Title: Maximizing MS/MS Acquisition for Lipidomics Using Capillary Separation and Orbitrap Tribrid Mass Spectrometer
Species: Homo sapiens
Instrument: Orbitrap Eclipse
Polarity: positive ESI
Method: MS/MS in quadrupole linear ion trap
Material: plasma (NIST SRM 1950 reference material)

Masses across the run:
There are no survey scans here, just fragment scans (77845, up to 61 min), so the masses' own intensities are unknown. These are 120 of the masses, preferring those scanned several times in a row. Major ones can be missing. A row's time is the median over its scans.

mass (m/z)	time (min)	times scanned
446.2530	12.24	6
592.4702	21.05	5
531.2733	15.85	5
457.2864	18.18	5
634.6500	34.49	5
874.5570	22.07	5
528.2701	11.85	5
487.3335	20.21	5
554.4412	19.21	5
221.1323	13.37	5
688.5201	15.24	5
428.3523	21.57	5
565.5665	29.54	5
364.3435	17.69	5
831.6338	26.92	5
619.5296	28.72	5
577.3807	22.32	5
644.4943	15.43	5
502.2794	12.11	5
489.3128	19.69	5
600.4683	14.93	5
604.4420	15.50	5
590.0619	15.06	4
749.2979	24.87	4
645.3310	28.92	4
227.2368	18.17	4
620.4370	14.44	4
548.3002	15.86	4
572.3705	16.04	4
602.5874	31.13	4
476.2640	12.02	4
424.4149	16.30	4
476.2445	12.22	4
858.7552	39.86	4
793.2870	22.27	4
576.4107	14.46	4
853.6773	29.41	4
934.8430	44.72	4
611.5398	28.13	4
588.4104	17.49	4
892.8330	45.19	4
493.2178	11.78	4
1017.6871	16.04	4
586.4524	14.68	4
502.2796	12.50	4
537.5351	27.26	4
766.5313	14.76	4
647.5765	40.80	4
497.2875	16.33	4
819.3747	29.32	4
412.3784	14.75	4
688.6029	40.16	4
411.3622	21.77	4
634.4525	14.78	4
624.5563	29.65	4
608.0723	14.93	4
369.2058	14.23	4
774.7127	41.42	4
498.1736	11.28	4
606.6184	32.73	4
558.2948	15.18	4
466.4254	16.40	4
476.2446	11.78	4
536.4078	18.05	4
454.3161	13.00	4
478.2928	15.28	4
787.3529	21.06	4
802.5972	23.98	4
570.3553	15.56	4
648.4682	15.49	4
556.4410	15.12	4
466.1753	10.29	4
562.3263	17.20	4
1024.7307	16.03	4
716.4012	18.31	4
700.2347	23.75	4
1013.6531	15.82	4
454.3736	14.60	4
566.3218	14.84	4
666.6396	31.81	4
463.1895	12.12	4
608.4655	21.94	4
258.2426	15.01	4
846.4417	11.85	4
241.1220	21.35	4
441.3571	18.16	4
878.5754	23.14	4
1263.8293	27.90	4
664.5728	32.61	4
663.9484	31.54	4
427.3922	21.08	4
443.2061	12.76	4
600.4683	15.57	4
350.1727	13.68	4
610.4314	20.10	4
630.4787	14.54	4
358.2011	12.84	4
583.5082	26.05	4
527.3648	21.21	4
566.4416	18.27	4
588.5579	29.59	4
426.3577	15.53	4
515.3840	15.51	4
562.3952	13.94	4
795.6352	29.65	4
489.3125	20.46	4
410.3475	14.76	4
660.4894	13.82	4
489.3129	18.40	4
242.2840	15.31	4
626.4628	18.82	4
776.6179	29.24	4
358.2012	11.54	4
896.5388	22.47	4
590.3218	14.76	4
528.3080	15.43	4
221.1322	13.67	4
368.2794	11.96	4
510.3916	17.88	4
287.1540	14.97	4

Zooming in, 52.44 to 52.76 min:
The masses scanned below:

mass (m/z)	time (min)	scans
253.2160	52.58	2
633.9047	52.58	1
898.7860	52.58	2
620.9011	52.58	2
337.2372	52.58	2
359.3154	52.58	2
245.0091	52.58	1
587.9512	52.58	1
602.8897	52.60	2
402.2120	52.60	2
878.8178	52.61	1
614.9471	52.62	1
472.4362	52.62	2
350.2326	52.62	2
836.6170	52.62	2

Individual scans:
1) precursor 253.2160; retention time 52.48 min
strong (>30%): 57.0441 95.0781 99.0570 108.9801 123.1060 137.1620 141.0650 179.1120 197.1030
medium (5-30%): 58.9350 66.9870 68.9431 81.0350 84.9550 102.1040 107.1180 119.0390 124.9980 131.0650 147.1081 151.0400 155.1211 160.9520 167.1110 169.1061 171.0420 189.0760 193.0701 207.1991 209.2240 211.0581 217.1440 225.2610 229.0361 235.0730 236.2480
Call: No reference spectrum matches. No formula scored well.

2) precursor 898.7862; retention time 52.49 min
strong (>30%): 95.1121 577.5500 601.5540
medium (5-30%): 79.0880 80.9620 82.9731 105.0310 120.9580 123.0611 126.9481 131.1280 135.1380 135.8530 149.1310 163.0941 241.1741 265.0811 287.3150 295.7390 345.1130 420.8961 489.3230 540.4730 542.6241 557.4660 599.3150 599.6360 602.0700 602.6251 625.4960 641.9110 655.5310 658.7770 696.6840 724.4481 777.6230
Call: Ion formula probably C57H104NO6+.

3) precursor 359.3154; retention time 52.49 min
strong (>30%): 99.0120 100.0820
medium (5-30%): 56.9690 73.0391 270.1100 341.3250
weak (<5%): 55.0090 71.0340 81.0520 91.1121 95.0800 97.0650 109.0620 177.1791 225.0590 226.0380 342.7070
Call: Ion formula probably C21H43O4+. A better scan would help confirm this. Much of the strong signal is not assigned to this ion.

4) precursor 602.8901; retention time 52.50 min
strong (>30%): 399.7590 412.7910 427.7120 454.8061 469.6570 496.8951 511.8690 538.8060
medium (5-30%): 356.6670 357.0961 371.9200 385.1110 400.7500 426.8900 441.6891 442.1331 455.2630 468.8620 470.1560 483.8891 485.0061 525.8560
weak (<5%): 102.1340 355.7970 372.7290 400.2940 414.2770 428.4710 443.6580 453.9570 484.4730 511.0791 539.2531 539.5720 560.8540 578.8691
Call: Reads as inorganic or metal-containing ion.

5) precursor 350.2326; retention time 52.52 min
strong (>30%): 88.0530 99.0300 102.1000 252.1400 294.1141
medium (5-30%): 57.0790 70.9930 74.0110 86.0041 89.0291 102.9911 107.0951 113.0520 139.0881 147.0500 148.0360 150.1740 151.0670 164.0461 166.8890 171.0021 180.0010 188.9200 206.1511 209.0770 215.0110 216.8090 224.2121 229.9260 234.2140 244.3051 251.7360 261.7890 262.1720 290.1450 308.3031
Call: Ion formula probably C20H32NO4+. Much of the strong signal is not assigned to this ion.

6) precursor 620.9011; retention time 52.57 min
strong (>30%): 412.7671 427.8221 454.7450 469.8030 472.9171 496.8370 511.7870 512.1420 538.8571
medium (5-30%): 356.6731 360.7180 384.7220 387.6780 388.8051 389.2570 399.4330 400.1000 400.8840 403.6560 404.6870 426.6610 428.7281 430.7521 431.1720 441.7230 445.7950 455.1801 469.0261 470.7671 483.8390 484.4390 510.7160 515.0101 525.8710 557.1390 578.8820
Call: Reads as inorganic or metal-containing ion.

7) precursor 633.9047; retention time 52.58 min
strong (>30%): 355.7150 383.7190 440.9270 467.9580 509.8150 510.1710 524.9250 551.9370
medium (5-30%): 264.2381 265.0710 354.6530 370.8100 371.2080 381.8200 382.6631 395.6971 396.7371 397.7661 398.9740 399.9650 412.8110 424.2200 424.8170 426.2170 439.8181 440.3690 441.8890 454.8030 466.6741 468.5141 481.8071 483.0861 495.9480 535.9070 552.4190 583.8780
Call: Reads as inorganic or metal-containing ion.

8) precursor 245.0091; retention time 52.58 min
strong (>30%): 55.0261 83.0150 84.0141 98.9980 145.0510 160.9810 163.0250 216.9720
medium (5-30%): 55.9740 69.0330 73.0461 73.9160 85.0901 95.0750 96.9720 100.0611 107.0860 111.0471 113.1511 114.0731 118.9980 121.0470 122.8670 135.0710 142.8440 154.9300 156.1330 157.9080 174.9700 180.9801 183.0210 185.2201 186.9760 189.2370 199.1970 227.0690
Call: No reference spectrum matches. No formula scored well.

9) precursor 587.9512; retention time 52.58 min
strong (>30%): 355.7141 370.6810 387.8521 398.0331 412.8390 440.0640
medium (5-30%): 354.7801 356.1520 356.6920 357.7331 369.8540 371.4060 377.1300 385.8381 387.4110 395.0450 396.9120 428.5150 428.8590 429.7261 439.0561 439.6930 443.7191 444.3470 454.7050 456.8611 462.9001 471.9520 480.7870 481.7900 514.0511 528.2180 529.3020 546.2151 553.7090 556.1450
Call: Reads as inorganic or metal-containing ion.

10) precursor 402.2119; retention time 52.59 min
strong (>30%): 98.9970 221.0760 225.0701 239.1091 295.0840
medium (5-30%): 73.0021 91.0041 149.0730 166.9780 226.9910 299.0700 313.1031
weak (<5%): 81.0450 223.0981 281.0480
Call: Reads as siloxane background ion. A better scan would help confirm this.

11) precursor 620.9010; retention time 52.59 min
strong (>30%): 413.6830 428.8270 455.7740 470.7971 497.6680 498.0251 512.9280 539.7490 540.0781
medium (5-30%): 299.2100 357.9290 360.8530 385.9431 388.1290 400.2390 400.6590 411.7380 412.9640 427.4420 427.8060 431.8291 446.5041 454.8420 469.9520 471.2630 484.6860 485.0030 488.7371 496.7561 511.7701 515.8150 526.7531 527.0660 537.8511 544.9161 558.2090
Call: Reads as inorganic or metal-containing ion.

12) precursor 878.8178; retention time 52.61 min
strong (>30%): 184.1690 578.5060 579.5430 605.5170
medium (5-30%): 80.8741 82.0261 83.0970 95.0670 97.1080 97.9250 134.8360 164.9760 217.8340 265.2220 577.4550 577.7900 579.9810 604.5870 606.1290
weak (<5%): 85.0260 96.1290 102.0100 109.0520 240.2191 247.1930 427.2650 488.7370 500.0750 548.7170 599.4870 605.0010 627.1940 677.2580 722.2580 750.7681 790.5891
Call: Ion formula probably C55H108NO6+.

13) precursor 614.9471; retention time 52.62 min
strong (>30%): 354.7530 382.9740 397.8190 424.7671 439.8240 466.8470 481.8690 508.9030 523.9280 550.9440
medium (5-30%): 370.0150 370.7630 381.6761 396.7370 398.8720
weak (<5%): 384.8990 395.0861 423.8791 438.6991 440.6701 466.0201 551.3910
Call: Reads as inorganic or metal-containing ion.

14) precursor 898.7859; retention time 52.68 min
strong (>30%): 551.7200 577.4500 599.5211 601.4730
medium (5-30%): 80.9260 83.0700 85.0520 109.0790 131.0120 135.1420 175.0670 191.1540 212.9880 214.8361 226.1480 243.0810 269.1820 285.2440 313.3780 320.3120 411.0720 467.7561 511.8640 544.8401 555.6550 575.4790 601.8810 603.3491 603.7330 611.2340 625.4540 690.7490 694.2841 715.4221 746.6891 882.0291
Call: C57H104NO6+; most likely C57H100O6 as [M+NH4]+. No structure assigned.

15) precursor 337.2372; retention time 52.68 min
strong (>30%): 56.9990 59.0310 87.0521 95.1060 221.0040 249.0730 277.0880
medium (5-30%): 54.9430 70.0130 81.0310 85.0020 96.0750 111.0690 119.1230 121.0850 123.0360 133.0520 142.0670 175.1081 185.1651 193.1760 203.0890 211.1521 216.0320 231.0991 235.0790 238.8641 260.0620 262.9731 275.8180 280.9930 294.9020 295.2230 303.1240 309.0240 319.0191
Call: Ion formula probably C20H33O4+. Much of the strong signal is not assigned to this ion.

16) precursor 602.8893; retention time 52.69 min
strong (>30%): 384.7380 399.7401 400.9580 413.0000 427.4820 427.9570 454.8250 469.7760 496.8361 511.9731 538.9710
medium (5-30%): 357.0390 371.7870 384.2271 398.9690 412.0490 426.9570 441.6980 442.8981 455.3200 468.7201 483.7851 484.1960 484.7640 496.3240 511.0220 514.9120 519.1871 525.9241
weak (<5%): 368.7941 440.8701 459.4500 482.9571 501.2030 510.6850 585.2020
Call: Reads as inorganic or metal-containing ion.

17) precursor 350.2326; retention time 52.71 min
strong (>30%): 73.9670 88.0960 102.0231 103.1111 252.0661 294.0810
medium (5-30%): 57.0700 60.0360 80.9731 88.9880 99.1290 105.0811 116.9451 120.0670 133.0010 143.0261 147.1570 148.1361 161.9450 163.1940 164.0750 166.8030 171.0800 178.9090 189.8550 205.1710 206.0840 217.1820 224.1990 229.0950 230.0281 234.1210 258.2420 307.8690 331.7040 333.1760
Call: Ion formula probably C20H32NO4+. Much of the strong signal is not assigned to this ion.

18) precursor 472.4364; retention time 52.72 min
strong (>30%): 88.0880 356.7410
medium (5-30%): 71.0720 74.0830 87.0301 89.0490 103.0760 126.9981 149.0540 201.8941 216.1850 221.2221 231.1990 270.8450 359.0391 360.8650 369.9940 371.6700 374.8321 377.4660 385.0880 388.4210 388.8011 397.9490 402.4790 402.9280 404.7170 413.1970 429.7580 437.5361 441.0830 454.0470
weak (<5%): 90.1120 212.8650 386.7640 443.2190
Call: Ion formula probably C28H58NO4+.

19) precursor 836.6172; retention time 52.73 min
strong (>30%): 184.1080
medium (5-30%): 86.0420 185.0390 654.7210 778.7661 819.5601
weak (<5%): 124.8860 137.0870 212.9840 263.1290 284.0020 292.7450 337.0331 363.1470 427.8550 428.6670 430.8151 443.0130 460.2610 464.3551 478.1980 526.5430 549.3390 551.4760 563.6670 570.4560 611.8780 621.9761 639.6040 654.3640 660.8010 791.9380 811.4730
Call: Ion formula probably C48H87NO8P+.

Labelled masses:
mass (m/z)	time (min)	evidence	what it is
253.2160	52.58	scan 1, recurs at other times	unlabelled (perhaps background, or a peak's tail)
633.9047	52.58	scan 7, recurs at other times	probably an inorganic or metal-containing ion (perhaps background, or a peak's tail)
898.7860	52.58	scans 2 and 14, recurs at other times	probably C57H100O6 [M+NH4]+ (perhaps background, or a peak's tail)
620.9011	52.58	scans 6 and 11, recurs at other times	probably an inorganic or metal-containing ion (perhaps background, or a peak's tail)
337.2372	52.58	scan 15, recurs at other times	tentatively C20H33O4+ (the spectrum may be mixed) (perhaps background, or a peak's tail)
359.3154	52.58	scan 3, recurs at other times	tentatively C21H43O4+ (the spectrum may be mixed) (perhaps background, or a peak's tail)
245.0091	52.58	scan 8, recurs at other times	unlabelled (perhaps background, or a peak's tail)
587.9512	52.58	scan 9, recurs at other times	probably an inorganic or metal-containing ion (perhaps background, or a peak's tail)
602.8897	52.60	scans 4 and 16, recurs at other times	probably an inorganic or metal-containing ion (perhaps background, or a peak's tail)
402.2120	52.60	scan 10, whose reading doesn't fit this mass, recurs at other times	unlabelled (perhaps background, or a peak's tail)
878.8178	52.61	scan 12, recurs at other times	tentatively C55H108NO6+ (perhaps background, or a peak's tail)
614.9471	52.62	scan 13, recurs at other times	probably an inorganic or metal-containing ion (perhaps background, or a peak's tail)
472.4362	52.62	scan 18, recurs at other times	tentatively C28H58NO4+ (perhaps background, or a peak's tail)
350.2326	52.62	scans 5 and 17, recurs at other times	tentatively C20H32NO4+ (the spectrum may be mixed) (perhaps background, or a peak's tail)
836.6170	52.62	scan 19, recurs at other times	tentatively C48H87NO8P+ (perhaps background, or a peak's tail)